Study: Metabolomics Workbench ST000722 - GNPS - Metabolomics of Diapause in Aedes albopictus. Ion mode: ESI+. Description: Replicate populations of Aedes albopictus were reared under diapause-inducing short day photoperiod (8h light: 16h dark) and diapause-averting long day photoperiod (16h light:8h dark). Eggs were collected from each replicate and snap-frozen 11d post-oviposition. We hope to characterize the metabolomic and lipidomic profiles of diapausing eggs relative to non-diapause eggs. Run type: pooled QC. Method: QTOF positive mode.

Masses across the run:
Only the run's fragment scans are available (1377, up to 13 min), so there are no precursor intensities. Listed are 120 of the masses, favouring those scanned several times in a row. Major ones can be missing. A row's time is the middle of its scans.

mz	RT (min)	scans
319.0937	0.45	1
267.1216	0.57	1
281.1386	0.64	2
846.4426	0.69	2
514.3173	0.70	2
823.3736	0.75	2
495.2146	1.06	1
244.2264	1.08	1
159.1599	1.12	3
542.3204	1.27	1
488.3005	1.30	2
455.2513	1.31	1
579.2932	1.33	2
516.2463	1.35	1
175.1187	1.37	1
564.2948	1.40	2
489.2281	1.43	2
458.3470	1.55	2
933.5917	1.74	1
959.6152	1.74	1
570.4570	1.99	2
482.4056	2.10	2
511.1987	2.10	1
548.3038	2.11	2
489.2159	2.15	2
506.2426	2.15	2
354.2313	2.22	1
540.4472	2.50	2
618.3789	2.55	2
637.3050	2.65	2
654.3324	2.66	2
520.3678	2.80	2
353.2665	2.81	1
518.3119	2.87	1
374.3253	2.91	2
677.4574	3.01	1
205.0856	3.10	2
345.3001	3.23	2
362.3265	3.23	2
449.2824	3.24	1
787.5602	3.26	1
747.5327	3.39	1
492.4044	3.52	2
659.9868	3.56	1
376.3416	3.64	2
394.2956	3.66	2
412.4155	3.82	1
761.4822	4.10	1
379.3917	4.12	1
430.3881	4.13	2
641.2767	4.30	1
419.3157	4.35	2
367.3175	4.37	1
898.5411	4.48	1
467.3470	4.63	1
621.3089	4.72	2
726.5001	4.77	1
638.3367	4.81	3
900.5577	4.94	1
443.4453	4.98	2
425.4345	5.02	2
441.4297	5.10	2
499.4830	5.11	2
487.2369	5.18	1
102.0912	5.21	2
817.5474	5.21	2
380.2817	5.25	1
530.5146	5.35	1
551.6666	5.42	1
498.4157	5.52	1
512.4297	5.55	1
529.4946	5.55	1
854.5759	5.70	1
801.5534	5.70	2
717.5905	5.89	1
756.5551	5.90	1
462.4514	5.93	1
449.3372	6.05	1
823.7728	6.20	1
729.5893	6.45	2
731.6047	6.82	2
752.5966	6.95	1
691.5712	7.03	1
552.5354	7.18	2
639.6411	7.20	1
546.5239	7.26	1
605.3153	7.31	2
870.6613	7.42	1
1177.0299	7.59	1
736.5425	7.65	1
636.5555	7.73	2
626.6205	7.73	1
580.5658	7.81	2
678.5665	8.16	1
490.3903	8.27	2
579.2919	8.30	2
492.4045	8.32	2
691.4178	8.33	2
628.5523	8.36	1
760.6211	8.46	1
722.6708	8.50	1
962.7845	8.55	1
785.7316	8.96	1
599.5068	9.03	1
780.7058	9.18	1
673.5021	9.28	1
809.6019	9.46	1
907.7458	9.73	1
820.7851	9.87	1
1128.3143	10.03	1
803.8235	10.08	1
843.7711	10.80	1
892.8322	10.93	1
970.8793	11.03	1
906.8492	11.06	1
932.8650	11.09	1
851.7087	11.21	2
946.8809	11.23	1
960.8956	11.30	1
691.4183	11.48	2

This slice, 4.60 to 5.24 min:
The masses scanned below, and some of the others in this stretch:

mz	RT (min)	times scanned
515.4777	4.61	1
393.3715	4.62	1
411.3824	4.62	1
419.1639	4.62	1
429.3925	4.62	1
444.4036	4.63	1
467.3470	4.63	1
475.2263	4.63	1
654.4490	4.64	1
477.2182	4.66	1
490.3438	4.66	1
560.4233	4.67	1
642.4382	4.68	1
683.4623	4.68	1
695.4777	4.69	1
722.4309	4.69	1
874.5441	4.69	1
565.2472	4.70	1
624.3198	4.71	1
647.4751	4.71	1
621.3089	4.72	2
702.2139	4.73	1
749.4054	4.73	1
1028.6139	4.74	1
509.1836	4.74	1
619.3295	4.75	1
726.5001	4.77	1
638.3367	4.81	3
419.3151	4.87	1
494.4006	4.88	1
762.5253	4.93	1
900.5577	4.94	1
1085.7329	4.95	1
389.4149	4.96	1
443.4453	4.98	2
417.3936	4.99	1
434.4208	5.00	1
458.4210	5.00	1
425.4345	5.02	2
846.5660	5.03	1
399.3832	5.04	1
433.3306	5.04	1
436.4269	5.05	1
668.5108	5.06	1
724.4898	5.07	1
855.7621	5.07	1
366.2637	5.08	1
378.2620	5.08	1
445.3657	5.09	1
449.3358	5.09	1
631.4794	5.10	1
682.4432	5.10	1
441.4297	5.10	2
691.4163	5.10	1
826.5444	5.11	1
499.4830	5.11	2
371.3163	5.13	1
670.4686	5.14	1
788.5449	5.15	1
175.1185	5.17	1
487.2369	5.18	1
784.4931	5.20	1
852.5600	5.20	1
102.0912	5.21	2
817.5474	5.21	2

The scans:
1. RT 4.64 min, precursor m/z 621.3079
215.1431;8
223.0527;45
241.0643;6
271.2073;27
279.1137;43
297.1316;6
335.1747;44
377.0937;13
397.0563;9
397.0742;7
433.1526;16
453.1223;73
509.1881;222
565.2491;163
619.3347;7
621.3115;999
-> Likely formula C33H50O7P2 ([M+H]+, ion C33H51O7P2+). Likely class: Benzene and substituted derivatives.
Peak assignments:
  m/z 223.0527 C11H12O3P+
  m/z 279.1137 C15H20O3P+
  m/z 335.1747 C12H33O6P2+
  m/z 433.1526 C19H31O7P2+ (loss of C14H20)
  m/z 453.1223 C21H27O7P2+ (loss of C12H24)
  m/z 565.2491 C29H43O7P2+ (loss of C4H8)
  m/z 621.3115 C33H51O7P2+ (precursor)

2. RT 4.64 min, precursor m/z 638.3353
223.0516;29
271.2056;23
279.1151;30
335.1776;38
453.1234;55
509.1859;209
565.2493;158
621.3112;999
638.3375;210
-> Ion formula probably C33H54NO7P2+.
Peak assignments:
  m/z 453.1234 C21H27O7P2+ (loss of C12H27N)
  m/z 509.1859 C25H35O7P2+ (loss of C8H19N)
  m/z 565.2493 C29H43O7P2+ (loss of C4H11N)
  m/z 621.3112 C33H51O7P2+ (loss of NH3)
  m/z 638.3375 C33H54NO7P2+ (precursor)
Structure candidates for C33H50O7P2 [M+NH4]+, most likely first:
  CC(C)(C)c1ccc(OP2OCC3(CO2)COP(=O)(Oc2ccc(C(C)(C)C)cc2C(C)(C)C)OC3)c(C(C)(C)C)c1, p=39%
  something else, p=61%

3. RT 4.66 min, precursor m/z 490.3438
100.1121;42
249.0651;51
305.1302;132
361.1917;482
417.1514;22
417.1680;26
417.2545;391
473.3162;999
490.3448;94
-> Ion formula probably C29H49NO3P+.
Peak assignments:
  m/z 305.1302 C17H22O3P+ (loss of C12H27N)
  m/z 361.1917 C21H30O3P+ (loss of C8H19N)
  m/z 417.2545 C25H38O3P+ (loss of C4H11N)
  m/z 473.3162 C29H46O3P+ (loss of NH3)
  m/z 490.3448 C29H49NO3P+ (precursor)

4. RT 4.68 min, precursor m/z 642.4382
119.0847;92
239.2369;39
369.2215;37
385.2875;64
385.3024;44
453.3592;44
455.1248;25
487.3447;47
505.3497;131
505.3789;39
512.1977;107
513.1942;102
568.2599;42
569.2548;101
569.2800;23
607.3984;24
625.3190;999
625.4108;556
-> Losses from the precursor: NH3 to 625.4108. Small ions: 119.0847 C9H11+.

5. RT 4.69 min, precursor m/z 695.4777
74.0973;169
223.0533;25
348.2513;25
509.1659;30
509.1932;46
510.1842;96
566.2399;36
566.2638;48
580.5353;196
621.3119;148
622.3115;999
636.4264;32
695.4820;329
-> Ion formula probably C45H63N2O4+. This ion alone may not settle the call.

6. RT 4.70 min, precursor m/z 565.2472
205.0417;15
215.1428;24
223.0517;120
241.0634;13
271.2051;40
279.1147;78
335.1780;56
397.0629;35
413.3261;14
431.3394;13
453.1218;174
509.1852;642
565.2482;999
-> Ion formula probably C29H43O7P2+.
Peak assignments:
  m/z 223.0517 C11H12O3P+
  m/z 271.2051 C19H27O+
  m/z 279.1147 C15H20O3P+
  m/z 453.1218 C21H27O7P2+ (loss of C8H16)
  m/z 509.1852 C25H35O7P2+ (loss of C4H8)
  m/z 565.2482 C29H43O7P2+ (precursor)

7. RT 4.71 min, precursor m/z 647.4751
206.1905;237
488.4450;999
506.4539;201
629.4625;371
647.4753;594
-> A weak lead: PE-Cer 32:2;O3, C34H67N2O7P, [M+H]+.
Peak assignments:
  m/z 206.1905 C14H24N+
  m/z 488.4450 C32H58NO2+
  m/z 506.4539 C32H60NO3+ (loss of C2H8NO4P)
  m/z 629.4625 C34H66N2O6P+ (loss of H2O)
  m/z 647.4753 C34H68N2O7P+ (precursor)

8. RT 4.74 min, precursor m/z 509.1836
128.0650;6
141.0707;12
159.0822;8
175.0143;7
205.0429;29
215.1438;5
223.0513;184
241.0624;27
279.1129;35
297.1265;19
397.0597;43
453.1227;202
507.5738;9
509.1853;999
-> Likely metal adduct ion.

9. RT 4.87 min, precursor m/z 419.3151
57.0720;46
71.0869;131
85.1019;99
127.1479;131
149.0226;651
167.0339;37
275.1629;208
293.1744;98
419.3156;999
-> [M+H]+ of C26H42O4; probably Diisononyl phthalate, CC(C)CCCCCCOC(=O)c1ccccc1C(=O)OCCCCCCC(C)C or a near isomer. Likely class: Benzene and substituted derivatives.
Peak assignments:
  m/z 85.1019 C6H13+
  m/z 127.1479 C9H19+
  m/z 149.0226 C8H5O3+
  m/z 167.0339 C8H7O4+
  m/z 275.1629 C17H23O3+ (loss of C9H20O)
  m/z 293.1744 C17H25O4+ (loss of C9H18)
  m/z 419.3156 C26H43O4+ (precursor)

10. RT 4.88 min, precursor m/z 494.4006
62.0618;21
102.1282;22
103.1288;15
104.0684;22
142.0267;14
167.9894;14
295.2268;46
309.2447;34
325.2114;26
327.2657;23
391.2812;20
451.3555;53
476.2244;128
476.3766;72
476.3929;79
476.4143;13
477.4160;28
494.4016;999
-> Small ions: 102.1282 C6H16N+.

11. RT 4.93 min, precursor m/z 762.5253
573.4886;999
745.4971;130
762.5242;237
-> Likely formula C40H73O10P ([M+NH4]+, ion C40H77NO10P+). Likely class: Glycerophospholipids.
Peak assignments:
  m/z 573.4886 C37H65O4+
  m/z 745.4971 C40H74O10P+ (loss of NH3)
  m/z 762.5242 C40H77NO10P+ (precursor)

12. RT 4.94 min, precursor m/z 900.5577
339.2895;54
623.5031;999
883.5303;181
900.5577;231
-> Likely formula C47H79O13P ([M+NH4]+, ion C47H83NO13P+). Likely class: Glycerophospholipids.
Peak assignments:
  m/z 339.2895 C21H39O3+
  m/z 883.5303 C47H80O13P+ (loss of NH3)
  m/z 900.5577 C47H83NO13P+ (precursor)

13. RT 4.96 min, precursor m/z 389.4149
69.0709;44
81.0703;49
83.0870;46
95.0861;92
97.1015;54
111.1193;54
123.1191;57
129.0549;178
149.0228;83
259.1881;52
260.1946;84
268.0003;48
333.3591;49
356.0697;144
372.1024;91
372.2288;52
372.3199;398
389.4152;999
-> Small ions: 129.0549 C6H9O3+, 97.1015 C7H13+, 95.0861 C7H11+, 81.0703 C6H9+.

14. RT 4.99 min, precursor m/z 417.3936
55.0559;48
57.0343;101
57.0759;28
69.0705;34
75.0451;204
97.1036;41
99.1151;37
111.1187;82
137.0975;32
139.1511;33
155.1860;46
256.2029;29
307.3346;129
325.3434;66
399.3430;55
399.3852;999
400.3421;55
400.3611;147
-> Tentative formulas, best first: C25H53O4+, score 0.88. The first would be C25H52O4 as [M+H]+. If C25H53O4+: assigned product ions: 399.3852 C25H51O3+, 307.3346 C22H43+, 57.0343 C3H5O+.

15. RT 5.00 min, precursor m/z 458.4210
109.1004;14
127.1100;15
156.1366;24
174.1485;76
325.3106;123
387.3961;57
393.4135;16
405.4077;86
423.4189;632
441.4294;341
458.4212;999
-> Ion formula probably C27H56NO4+. This scan alone may not settle the call.

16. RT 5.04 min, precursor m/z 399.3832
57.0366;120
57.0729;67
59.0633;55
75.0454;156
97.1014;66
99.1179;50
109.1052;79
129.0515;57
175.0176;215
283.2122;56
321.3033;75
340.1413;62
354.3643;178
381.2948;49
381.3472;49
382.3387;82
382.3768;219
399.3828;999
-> Ion formula probably C25H51O3+. This scan alone may not settle the call.

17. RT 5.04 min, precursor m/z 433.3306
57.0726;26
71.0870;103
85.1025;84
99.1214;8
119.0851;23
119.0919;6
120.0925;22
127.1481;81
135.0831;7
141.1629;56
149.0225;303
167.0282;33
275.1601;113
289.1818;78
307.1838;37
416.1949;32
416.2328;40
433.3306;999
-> Ion formula probably C27H45O4+. This spectrum alone may not be enough to confirm it.

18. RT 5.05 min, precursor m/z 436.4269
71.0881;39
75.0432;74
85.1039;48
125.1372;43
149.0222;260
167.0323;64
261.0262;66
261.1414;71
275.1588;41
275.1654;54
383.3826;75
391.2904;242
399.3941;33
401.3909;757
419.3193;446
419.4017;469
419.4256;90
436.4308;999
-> Ion formula probably C25H56NO4+. What was isolated is the M+2 isotope of that ion.

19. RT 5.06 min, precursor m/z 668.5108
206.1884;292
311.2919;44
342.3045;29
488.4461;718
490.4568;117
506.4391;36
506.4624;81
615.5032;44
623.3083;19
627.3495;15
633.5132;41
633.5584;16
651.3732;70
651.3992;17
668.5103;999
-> Likely the lipid HexCer 32:3;O2 (C38H69NO8, [M+H]+). This scan alone may not settle the call.
Peak assignments:
  m/z 488.4461 C32H58NO2+ (loss of C6H12O6)
  m/z 506.4391 C28H60NO6+ (loss of C10H10O2)
  m/z 668.5103 C38H70NO8+ (precursor)

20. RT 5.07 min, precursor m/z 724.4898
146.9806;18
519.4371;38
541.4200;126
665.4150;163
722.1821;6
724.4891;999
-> Likely formula C38H72NO8P ([M+Na]+, ion C38H72NNaO8P+). Likely class: Glycerophospholipids.
Peak assignments:
  m/z 519.4371 C31H60NaO4+
  m/z 665.4150 C35H63NaO8P+ (loss of C3H9N)
  m/z 724.4891 C38H72NNaO8P+ (precursor)

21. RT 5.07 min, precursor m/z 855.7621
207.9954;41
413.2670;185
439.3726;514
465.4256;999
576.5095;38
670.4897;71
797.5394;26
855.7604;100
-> Likely formula C25H52O4 ([2M+Na]+, ion C50H104NaO8+). This ion alone may not settle the call.
Peak assignments:
  m/z 465.4256 C28H58NaO3+
  m/z 855.7604 C50H104NaO8+ (precursor)

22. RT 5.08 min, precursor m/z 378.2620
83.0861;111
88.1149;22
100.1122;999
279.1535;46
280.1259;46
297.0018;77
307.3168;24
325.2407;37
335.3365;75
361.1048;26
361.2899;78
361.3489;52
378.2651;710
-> Tentative formulas, best first: C22H36NO4+, score 0.24. Small ions: 100.1122 C6H14N+, 83.0861 C6H11+.

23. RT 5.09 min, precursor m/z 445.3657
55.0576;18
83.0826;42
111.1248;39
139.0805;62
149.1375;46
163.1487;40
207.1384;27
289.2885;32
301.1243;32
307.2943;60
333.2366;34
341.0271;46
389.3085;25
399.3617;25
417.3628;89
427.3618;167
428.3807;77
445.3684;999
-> Ion formula C29H49O3+; adduct and structure open. This scan alone may not settle the call.

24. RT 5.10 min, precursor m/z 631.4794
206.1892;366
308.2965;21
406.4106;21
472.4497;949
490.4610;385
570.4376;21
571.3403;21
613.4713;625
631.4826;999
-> Likely the lipid PE-Cer 32:2;O2 (C34H67N2O6P, [M+H]+).
Peak assignments:
  m/z 206.1892 C14H24N+
  m/z 472.4497 C32H58NO+
  m/z 490.4610 C32H60NO2+ (loss of C2H8NO4P)
  m/z 613.4713 C34H66N2O5P+ (loss of H2O)
  m/z 631.4826 C34H68N2O6P+ (precursor)

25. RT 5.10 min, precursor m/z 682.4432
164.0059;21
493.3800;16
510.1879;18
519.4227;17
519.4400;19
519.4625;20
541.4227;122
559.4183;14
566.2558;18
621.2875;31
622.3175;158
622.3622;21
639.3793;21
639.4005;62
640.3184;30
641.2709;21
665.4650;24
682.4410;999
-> Ion formula C35H66NNaO8P+; adduct and structure open. This scan alone may not settle the call.

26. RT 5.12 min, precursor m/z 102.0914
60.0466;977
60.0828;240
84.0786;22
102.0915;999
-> Ion formula probably C5H12NO+.

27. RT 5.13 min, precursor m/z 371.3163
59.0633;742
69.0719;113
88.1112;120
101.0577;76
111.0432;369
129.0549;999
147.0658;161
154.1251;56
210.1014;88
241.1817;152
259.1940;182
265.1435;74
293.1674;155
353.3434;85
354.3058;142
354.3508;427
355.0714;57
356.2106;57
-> Small ions: 129.0549 C6H9O3+, 88.1112 C5H14N+.

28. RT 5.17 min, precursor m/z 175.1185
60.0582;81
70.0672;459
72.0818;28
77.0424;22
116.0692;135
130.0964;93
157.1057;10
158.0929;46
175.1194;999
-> Putatively Arginine (C6H14N4O2, [M+H]+): N=C(N)NCCCC(N)C(=O)O. Class: Organic acids and derivatives > Carboxylic acids and derivatives.
Peak assignments:
  m/z 158.0929 C6H12N3O2+ (loss of NH3)
  m/z 175.1194 C6H15N4O2+ (precursor)

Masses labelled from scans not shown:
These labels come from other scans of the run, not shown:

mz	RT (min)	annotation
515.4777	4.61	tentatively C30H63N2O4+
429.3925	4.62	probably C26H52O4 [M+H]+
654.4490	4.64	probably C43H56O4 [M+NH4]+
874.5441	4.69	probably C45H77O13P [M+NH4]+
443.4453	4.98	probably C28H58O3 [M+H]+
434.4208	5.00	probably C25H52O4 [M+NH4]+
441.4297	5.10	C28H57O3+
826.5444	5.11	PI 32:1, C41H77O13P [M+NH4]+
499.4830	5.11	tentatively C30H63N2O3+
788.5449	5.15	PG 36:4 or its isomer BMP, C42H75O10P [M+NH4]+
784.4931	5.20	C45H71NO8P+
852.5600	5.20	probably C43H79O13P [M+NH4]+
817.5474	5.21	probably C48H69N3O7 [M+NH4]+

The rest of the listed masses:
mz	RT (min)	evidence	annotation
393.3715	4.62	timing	probably [M+H-2H2O]+ of the molecule that gives 429.3925 (C26H52O4)
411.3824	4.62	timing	probably [M+H-H2O]+ of the molecule that gives 429.3925 (C26H52O4)
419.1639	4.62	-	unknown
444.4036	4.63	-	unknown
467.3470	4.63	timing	probably [M+K]+ of the molecule that gives 429.3925 (C26H52O4)
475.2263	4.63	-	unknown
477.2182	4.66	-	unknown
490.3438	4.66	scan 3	tentatively C29H49NO3P+
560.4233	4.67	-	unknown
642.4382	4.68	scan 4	unknown
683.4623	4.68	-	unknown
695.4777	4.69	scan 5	tentatively C45H63N2O4+
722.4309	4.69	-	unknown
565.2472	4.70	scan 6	tentatively C29H43O7P2+
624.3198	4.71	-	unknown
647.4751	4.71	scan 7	tentatively PE-Cer 32:2;O3, C34H67N2O7P [M+H]+
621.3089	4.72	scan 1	probably C33H50O7P2 [M+H]+
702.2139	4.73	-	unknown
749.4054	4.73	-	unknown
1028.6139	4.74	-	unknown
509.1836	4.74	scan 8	probably a metal adduct ion
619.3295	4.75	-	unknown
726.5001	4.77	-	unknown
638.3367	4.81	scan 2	tentatively C33H54NO7P2+
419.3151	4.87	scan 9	likely Diisononyl phthalate or an isomer, C26H42O4 [M+H]+, usually a lab contaminant
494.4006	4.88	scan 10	unknown
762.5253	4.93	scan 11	probably C40H73O10P [M+NH4]+
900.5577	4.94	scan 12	probably C47H79O13P [M+NH4]+
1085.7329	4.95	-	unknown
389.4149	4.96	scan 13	unknown
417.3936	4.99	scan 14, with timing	probably [M+H]+ of the molecule that gives 434.4208 (C25H52O4)
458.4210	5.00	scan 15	tentatively C27H56NO4+
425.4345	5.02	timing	probably [M+H-H2O]+ of the molecule that gives 443.4453 (C28H58O3)
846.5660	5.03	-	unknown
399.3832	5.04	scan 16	tentatively C25H51O3+
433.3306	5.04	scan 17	tentatively C27H45O4+
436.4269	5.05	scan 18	perhaps an isotope peak of C25H56NO4+
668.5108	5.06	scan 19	likely HexCer 32:3;O2, C38H69NO8 [M+H]+
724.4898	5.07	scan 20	probably C38H72NO8P [M+Na]+
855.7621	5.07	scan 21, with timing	probably [2M+Na]+ of the molecule that gives 434.4208 (C25H52O4)
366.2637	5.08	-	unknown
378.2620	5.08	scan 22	unknown
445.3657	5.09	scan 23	probably C29H49O3+
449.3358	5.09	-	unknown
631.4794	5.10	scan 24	likely PE-Cer 32:2;O2, C34H67N2O6P [M+H]+
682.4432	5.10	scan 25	probably C35H66NNaO8P+
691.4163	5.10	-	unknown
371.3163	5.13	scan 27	unknown
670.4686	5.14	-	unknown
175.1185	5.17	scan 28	putatively Arginine, C6H14N4O2 [M+H]+
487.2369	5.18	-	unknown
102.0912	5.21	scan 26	tentatively C5H12NO+

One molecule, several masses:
- At 4.62 min, 4 masses probably come from one molecule, C26H52O4: 429.3925 [M+H]+, 467.3470 [M+K]+, 411.3824 [M+H-H2O]+ and 393.3715 [M+H-2H2O]+.
- At 4.98 min, 2 masses probably come from one molecule, C28H58O3: 443.4453 [M+H]+ and 425.4345 [M+H-H2O]+.
- At 5.00 min, 3 masses probably come from one molecule, C25H52O4: 434.4208 [M+NH4]+, 417.3936 [M+H]+ and 855.7621 [2M+Na]+.